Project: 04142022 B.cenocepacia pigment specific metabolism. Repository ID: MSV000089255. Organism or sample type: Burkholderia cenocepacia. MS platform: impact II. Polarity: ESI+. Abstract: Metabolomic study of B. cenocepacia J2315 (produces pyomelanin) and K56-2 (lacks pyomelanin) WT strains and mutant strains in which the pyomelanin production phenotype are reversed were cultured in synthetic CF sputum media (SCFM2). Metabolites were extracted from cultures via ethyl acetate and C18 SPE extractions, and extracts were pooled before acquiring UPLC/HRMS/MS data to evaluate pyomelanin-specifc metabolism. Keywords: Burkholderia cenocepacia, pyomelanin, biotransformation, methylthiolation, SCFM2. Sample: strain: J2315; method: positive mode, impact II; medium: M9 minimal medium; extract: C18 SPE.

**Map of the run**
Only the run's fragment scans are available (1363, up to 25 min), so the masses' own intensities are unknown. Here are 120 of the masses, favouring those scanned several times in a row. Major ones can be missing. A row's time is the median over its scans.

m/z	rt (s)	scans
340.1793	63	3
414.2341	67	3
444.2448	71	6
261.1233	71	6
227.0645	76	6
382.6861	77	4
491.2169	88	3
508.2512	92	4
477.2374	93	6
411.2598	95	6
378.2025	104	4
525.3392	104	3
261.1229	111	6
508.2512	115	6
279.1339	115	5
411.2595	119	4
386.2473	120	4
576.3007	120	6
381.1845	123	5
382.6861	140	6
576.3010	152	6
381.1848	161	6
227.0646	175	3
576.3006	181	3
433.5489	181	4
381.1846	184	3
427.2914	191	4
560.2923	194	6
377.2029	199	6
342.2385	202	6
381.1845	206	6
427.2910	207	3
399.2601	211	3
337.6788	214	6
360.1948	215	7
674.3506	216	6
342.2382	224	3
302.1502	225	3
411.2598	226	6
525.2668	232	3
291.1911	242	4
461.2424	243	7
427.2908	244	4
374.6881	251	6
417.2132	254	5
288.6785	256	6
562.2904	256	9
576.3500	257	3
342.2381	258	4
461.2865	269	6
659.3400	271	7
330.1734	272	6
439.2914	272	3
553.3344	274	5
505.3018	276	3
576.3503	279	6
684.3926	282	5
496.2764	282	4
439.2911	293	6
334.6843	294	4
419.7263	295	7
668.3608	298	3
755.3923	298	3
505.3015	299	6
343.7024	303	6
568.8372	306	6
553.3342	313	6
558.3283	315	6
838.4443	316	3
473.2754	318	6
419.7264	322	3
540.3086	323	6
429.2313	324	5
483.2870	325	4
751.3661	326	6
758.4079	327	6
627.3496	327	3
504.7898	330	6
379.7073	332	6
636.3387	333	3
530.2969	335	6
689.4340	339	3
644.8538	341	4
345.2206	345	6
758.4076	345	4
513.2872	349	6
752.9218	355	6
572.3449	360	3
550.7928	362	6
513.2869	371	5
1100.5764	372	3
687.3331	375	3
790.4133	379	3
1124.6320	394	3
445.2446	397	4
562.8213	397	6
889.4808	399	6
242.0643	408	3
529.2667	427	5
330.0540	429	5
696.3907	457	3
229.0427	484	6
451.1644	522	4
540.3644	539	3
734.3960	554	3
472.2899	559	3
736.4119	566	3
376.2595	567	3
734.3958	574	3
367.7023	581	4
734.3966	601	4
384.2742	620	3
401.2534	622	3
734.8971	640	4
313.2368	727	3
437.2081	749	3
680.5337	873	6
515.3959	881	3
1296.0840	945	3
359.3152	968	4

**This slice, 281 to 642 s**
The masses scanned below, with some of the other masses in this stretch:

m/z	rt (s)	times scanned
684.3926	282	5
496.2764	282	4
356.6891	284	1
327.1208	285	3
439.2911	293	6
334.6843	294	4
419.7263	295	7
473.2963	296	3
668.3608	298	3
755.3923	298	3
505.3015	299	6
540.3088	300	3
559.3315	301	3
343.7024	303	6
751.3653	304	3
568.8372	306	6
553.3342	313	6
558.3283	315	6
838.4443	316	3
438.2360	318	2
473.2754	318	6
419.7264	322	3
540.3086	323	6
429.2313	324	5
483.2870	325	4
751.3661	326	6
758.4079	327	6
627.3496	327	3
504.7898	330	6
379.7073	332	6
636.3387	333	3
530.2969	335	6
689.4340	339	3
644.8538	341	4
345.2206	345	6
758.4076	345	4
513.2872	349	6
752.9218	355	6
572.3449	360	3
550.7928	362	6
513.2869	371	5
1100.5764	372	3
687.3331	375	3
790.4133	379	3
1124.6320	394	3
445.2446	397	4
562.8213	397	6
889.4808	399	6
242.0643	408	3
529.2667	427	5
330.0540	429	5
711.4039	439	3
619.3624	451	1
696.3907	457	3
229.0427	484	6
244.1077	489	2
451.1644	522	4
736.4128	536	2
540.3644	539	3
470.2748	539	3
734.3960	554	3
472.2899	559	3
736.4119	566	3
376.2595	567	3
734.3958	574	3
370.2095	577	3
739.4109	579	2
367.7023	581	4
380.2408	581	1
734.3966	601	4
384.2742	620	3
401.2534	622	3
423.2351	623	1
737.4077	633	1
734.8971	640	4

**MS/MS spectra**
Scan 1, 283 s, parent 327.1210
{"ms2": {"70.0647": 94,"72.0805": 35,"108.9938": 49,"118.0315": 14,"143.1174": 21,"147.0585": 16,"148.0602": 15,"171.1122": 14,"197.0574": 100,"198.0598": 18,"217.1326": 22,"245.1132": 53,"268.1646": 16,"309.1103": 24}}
Neutral losses: H2O to 309.1103, C6H12O6 to 147.0585. Small ions: 171.1122 C8H15N2O2+, 148.0602 C5H10NO4+, 143.1174 C7H15N2O+, 72.0805 C4H10N+, 70.0647 C4H8N+.

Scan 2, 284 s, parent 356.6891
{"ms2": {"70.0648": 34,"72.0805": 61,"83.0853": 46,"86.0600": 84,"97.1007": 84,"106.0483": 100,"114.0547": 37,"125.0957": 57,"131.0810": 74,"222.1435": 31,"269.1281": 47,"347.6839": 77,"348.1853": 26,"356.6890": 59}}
Small ions: 131.0810 C5H11N2O2+, 125.0957 C8H13O+, 114.0547 C5H8NO2+, 97.1007 C7H13+, 86.0600 C4H8NO+, 83.0853 C6H11+, 72.0805 C4H10N+, 70.0648 C4H8N+.

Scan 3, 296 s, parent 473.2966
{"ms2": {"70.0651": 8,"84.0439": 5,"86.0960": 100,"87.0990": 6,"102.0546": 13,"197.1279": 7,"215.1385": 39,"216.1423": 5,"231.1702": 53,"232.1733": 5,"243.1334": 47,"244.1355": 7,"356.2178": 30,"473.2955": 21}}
Ion C22H41N4O7+, likely [M+H]+ of C22H40N4O7; structure open.
Fragment ions:
70.0651 C4H8N+
84.0439 C4H6NO+
86.0960 C5H12N+
102.0546 C4H8NO2+
197.1279 C10H17N2O2+
215.1385 C10H19N2O3+
231.1702 C11H23N2O3+
243.1334 C11H19N2O4+
356.2178 C17H30N3O5+
473.2955 C22H41N4O7+ precursor

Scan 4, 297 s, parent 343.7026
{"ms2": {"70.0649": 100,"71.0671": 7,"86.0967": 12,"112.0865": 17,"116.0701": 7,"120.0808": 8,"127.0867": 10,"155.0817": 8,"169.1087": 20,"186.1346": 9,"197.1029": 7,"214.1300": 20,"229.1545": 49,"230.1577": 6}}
Small ions: 127.0867 C6H11N2O+, 120.0808 C8H10N+, 116.0701 C5H10NO2+, 112.0865 C5H10N3+, 86.0967 C5H12N+, 70.0649 C4H8N+.

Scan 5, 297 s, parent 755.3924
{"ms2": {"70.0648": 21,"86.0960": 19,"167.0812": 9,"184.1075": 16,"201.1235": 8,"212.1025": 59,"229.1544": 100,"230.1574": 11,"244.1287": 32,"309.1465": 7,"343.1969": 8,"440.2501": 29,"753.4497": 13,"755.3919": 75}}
Ion C33H55N8O12+, likely [M+H]+ of C33H54N8O12; structure open. This scan alone may not settle the call.
Fragment ions:
70.0648 C4H8N+
86.0960 C5H12N+
167.0812 C8H11N2O2+
184.1075 C8H14N3O2+
201.1235 C9H17N2O3+
212.1025 C9H14N3O3+
229.1544 C11H21N2O3+
244.1287 C10H18N3O4+
440.2501 C20H34N5O6+
755.3919 C33H55N8O12+ precursor

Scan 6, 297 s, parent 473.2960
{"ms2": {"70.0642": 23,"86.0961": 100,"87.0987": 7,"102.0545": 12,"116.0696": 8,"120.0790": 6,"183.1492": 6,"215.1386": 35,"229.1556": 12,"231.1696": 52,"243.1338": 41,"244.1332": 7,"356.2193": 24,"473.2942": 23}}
Ion C22H41N4O7+, likely [M+H]+ of C22H40N4O7; structure open.
Fragment ions:
70.0642 C4H8N+
86.0961 C5H12N+
102.0545 C4H8NO2+
116.0696 C5H10NO2+
183.1492 C10H19N2O+
215.1386 C10H19N2O3+
231.1696 C11H23N2O3+
243.1338 C11H19N2O4+
244.1332 C15H18NO2+
473.2942 C22H41N4O7+ precursor

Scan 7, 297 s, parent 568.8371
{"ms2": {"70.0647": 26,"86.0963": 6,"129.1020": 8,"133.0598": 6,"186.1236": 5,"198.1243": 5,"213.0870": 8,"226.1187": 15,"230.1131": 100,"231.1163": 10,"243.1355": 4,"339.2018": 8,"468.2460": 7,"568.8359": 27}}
Small ions: 129.1020 C6H13N2O+, 86.0963 C5H12N+, 70.0647 C4H8N+.

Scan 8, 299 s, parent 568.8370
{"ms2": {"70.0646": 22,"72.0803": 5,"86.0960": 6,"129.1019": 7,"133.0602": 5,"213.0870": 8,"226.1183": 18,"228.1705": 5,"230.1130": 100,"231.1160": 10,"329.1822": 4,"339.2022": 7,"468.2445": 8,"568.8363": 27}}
Small ions: 129.1019 C6H13N2O+, 86.0960 C5H12N+, 70.0646 C4H8N+.

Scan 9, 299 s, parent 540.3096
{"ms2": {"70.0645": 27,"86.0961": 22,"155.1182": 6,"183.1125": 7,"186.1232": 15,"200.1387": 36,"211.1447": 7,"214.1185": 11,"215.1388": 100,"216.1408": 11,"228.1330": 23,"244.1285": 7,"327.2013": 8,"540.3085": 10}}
Ranked ion formulas (unconfirmed): C27H46N3O6S+, score 0.11. Small ions: 86.0961 C5H12N+, 70.0645 C4H8N+.

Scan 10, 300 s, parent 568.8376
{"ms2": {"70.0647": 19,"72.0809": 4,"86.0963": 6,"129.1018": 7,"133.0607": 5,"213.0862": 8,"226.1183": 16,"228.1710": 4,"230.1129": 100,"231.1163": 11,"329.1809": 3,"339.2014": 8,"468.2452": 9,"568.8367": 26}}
Small ions: 129.1018 C6H13N2O+, 86.0963 C5H12N+, 70.0647 C4H8N+.

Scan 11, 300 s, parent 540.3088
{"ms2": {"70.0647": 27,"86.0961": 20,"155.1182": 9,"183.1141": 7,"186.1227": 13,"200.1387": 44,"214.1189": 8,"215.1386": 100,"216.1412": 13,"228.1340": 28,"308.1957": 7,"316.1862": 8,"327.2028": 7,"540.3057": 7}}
Small ions: 86.0961 C5H12N+, 70.0647 C4H8N+.

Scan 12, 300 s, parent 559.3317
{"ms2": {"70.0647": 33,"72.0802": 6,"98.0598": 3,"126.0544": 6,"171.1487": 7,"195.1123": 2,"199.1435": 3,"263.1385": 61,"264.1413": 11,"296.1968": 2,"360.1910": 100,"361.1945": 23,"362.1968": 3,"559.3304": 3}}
[M+H]+ of C29H43N5O6; probably CC(C)C(N)C(=O)NC(C(=O)N1CCCC1C(=O)N1CCCC1C(=O)NC(Cc1ccccc1)C(=O)O)C(C)C or a near isomer. What was isolated is the M+1 isotope of that ion.

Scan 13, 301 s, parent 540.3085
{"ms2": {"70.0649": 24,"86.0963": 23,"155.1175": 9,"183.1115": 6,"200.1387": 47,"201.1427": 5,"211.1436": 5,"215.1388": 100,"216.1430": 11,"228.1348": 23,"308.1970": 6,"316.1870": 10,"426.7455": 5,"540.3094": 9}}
Small ions: 155.1175 C8H15N2O+, 86.0963 C5H12N+, 70.0649 C4H8N+.

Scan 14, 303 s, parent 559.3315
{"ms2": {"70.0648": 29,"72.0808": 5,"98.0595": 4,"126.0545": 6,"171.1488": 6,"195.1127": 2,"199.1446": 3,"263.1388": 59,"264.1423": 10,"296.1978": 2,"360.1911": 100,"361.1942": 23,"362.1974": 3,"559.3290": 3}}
[M+H]+ of C29H43N5O6; probably CC(C)C(N)C(=O)NC(C(=O)N1CCCC1C(=O)N1CCCC1C(=O)NC(Cc1ccccc1)C(=O)O)C(C)C or a near isomer. What was isolated is the M+1 isotope of that ion.

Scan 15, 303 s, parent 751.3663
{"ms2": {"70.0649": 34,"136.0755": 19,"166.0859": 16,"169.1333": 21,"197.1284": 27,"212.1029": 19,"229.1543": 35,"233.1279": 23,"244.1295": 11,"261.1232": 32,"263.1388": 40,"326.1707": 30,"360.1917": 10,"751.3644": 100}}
[M+H]+ of C38H50N6O10; a weak lead is CC(C)C(NC(=O)C1CCCN1C(=O)C(N)Cc1ccc(O)cc1)C(=O)NC(CCC(=O)O)C(=O)N1CCCC1C(=O)NC(Cc1ccccc1)C(=O)O or something close to it. This scan alone may not settle the call.
Fragment ions:
70.0649 C4H8N+
136.0755 C8H10NO+
166.0859 C9H12NO2+
169.1333 C9H17N2O+
197.1284 C10H17N2O2+
212.1029 C9H14N3O3+
229.1543 C11H21N2O3+
233.1279 C13H17N2O2+
261.1232 C14H17N2O3+
263.1388 C14H19N2O3+
326.1707 C15H24N3O5+
360.1917 C19H26N3O4+
751.3644 C38H51N6O10+ precursor

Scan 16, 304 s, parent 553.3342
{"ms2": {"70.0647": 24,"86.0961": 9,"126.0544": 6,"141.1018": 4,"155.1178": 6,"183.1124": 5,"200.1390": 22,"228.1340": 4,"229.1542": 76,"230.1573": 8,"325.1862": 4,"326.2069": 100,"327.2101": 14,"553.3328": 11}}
[M+H]+ of C26H44N6O7; a weak lead is CCC(C)C(NC(=O)C(N)CC(N)=O)C(=O)N1CCCC1C(=O)N1CCCC1C(=O)NC(CC(C)C)C(=O)O or something close to it.
Fragment ions:
70.0647 C4H8N+
86.0961 C5H12N+
126.0544 C6H8NO2+
155.1178 C8H15N2O+
183.1124 C9H15N2O2+
200.1390 C9H18N3O2+
229.1542 C11H21N2O3+
325.1862 C15H25N4O4+
326.2069 C16H28N3O4+
553.3328 C26H45N6O7+ precursor

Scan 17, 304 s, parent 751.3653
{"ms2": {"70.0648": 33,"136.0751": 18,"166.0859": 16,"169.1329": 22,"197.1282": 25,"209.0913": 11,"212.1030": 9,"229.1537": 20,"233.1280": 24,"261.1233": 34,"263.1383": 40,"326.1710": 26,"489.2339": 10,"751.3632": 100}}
[M+H]+ of C38H50N6O10; probably CC(C)C(NC(=O)C1CCCN1C(=O)C(N)Cc1ccc(O)cc1)C(=O)NC(CCC(=O)O)C(=O)N1CCCC1C(=O)NC(Cc1ccccc1)C(=O)O or a near isomer.
Fragment ions:
70.0648 C4H8N+
136.0751 C8H10NO+
166.0859 C9H12NO2+
169.1329 C9H17N2O+
197.1282 C10H17N2O2+
209.0913 C10H13N2O3+
212.1030 C9H14N3O3+
229.1537 C11H21N2O3+
233.1280 C13H17N2O2+
261.1233 C14H17N2O3+
263.1383 C14H19N2O3+
326.1710 C15H24N3O5+
489.2339 C24H33N4O7+
751.3632 C38H51N6O10+ precursor

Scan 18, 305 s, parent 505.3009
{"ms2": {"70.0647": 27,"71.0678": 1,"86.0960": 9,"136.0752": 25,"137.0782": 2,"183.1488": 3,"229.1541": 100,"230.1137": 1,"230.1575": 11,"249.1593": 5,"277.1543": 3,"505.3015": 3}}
[M+H]+ of C26H40N4O6; a weak lead is CCC(C)C(NC(=O)C1CCCN1C(=O)C(NC(=O)C(N)Cc1ccc(O)cc1)C(C)CC)C(=O)O or something close to it.
Fragment ions:
70.0647 C4H8N+
86.0960 C5H12N+
136.0752 C8H10NO+
229.1541 C11H21N2O3+
249.1593 C14H21N2O2+
505.3015 C26H41N4O6+ precursor

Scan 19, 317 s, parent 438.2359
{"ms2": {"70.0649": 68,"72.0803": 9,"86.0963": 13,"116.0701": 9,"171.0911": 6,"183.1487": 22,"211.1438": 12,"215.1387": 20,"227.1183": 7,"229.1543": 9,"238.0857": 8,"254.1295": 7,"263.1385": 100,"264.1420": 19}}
Small ions: 171.0911 C11H11N2+, 116.0701 C5H10NO2+, 86.0963 C5H12N+, 72.0803 C4H10N+, 70.0649 C4H8N+.

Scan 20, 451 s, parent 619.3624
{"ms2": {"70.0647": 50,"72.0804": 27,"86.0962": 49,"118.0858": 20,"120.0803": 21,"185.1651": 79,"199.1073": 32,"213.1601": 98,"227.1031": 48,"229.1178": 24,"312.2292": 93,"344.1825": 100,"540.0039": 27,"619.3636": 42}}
Small ions: 120.0803 C8H10N+, 118.0858 C5H12NO2+, 86.0962 C5H12N+, 72.0804 C4H10N+, 70.0647 C4H8N+.

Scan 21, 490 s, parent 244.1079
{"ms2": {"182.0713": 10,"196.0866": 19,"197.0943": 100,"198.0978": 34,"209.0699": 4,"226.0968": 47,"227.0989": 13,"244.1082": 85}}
Ion C13H14N3O2+, likely [M+H]+ of C13H13N3O2; structure open.
Fragment ions:
182.0713 C11H8N3+
196.0866 C12H10N3+
197.0943 C12H11N3+•
209.0699 C13H9N2O+
226.0968 C13H12N3O+
244.1082 C13H14N3O2+ precursor

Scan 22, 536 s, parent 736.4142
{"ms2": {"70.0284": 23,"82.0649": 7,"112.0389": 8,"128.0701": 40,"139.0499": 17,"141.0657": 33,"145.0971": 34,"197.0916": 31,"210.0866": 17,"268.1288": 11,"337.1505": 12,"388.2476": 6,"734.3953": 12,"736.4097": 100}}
Small ions: 145.0971 C6H13N2O2+, 141.0657 C6H9N2O2+, 139.0499 C6H7N2O2+, 128.0701 C6H10NO2+, 112.0389 C5H6NO2+, 82.0649 C5H8N+, 70.0284 C3H4NO+.

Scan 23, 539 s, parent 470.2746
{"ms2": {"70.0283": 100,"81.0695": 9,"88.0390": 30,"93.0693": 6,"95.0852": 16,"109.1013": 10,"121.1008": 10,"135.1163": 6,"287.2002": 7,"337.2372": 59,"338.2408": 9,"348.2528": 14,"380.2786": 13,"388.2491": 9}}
Ion formula C24H40NO8+; adduct and structure open.
Fragment ions:
70.0283 C3H4NO+
81.0695 C6H9+
88.0390 C3H6NO2+
93.0693 C7H9+
95.0852 C7H11+
109.1013 C8H13+
121.1008 C9H13+
135.1163 C10H15+
287.2002 C19H27O2+
337.2372 C20H33O4+
348.2528 C21H34NO3+
380.2786 C22H38NO4+

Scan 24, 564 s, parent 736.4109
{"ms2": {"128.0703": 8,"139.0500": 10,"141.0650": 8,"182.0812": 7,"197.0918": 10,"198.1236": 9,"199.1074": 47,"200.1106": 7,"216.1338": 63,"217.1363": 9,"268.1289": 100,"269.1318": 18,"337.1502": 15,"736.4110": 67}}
Small ions: 141.0650 C6H9N2O2+, 139.0500 C6H7N2O2+, 128.0703 C6H10NO2+.

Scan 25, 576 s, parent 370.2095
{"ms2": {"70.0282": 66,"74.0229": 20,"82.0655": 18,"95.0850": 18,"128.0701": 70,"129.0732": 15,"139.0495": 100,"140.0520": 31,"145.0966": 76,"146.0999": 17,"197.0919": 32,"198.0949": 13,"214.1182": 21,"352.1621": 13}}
Small ions: 145.0966 C6H13N2O2+, 139.0495 C6H7N2O2+, 128.0701 C6H10NO2+, 95.0850 C7H11+, 82.0655 C5H8N+, 74.0229 C2H4NO2+, 70.0282 C3H4NO+.

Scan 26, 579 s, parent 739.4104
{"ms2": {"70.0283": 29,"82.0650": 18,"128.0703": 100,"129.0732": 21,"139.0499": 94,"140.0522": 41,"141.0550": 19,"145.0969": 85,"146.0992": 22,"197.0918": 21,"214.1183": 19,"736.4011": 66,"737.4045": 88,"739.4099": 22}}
Small ions: 145.0969 C6H13N2O2+, 139.0499 C6H7N2O2+, 128.0703 C6H10NO2+, 82.0650 C5H8N+, 70.0283 C3H4NO+.

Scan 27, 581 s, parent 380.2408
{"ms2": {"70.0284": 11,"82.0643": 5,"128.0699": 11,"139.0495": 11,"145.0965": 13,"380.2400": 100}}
Ion C19H35NNaO5+, likely [M+Na]+ of C19H35NO5; structure open. Another ion of the same compound would help confirm this.
Fragment ions:
70.0284 C3H4NO+
82.0643 C5H8N+
128.0699 C6H10NO2+
380.2400 C19H35NNaO5+ precursor

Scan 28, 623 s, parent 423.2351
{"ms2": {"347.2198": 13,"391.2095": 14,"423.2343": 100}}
Tentative composition C21H36NaO7+.
Fragment ions:
391.2095 C20H32NaO6+
423.2343 C21H36NaO7+ precursor

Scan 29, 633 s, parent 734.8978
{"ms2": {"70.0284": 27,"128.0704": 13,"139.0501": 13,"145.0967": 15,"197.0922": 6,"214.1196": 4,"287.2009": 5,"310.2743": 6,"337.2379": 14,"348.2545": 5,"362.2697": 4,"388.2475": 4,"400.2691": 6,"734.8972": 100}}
Small ions: 145.0967 C6H13N2O2+, 139.0501 C6H7N2O2+, 128.0704 C6H10NO2+, 70.0284 C3H4NO+.

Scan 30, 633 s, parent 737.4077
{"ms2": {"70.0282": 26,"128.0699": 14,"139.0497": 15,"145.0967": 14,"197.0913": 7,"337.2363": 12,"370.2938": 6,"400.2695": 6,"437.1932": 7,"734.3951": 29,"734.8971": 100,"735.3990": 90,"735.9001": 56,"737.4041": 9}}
Small ions: 145.0967 C6H13N2O2+, 139.0497 C6H7N2O2+, 70.0282 C3H4NO+.

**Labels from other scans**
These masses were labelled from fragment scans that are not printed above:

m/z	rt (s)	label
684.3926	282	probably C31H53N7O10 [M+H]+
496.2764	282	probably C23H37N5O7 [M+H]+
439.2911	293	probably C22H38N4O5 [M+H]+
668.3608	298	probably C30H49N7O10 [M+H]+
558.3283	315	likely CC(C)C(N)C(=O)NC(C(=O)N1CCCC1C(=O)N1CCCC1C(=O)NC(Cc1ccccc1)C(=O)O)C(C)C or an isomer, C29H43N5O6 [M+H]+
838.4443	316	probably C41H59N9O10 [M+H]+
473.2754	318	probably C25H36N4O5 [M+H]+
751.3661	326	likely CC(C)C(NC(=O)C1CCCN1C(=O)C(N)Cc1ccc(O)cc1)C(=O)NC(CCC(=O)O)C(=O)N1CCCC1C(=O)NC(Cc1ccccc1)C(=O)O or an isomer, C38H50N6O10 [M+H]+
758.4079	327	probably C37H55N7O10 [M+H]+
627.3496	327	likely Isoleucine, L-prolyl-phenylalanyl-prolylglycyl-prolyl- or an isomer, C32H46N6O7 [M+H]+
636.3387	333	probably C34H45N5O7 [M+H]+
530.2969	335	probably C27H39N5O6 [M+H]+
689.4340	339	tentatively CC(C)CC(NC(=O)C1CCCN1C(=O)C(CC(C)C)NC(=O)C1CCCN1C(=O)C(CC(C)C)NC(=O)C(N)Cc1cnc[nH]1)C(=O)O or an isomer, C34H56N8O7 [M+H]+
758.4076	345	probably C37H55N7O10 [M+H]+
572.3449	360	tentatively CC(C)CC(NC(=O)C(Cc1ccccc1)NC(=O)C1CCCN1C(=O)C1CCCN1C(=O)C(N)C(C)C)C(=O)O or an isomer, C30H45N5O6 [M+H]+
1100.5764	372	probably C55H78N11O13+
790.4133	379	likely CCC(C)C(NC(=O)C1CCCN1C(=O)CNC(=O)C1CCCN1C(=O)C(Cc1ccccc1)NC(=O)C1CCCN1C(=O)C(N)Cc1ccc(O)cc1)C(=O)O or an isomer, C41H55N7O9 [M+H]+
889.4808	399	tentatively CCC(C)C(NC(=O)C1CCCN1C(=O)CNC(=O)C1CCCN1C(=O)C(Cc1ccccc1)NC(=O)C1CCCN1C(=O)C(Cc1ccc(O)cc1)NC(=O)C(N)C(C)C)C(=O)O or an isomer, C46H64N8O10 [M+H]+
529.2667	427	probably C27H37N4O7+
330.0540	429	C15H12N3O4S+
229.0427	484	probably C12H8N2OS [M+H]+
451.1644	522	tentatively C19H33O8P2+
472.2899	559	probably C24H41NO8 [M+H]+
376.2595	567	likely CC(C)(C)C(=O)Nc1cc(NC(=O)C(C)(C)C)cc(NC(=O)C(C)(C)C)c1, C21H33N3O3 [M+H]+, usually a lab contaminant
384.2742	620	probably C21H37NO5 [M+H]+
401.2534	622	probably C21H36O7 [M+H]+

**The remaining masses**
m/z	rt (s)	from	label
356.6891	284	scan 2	unlabelled
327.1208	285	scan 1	unlabelled
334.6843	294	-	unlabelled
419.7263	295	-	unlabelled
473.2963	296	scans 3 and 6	probably C22H40N4O7 [M+H]+
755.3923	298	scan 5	probably C33H54N8O12 [M+H]+
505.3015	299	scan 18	tentatively CCC(C)C(NC(=O)C1CCCN1C(=O)C(NC(=O)C(N)Cc1ccc(O)cc1)C(C)CC)C(=O)O or an isomer, C26H40N4O6 [M+H]+
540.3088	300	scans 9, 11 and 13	unlabelled
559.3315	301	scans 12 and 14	perhaps an isotope peak of C29H44N5O6+
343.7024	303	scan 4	unlabelled
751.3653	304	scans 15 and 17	likely CC(C)C(NC(=O)C1CCCN1C(=O)C(N)Cc1ccc(O)cc1)C(=O)NC(CCC(=O)O)C(=O)N1CCCC1C(=O)NC(Cc1ccccc1)C(=O)O or an isomer, C38H50N6O10 [M+H]+
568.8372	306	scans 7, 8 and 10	unlabelled
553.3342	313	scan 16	tentatively CCC(C)C(NC(=O)C(N)CC(N)=O)C(=O)N1CCCC1C(=O)N1CCCC1C(=O)NC(CC(C)C)C(=O)O or an isomer, C26H44N6O7 [M+H]+
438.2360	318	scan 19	unlabelled
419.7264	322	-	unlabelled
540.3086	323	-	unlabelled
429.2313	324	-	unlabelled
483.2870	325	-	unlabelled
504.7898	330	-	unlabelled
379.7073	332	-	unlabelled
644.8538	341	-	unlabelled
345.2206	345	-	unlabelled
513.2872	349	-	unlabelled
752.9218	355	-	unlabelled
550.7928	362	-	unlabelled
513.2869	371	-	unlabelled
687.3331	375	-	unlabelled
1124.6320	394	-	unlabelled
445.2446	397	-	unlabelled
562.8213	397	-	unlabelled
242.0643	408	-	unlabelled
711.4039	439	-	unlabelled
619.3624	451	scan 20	unlabelled
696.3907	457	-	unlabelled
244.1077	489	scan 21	probably C13H13N3O2 [M+H]+
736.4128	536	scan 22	unlabelled
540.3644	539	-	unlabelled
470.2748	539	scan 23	C24H40NO8+
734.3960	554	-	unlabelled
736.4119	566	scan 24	unlabelled
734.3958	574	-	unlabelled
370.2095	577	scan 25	unlabelled
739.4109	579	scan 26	unlabelled
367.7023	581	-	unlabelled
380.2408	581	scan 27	probably C19H35NO5 [M+Na]+
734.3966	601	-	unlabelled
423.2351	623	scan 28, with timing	probably [M+Na]+ of the molecule that gives 401.2534 (C21H36O7)
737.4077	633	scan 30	unlabelled
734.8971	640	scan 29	unlabelled

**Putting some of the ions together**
- At 622 s, 2 masses probably come from one molecule, C21H36O7: 401.2534 [M+H]+ and 423.2351 [M+Na]+.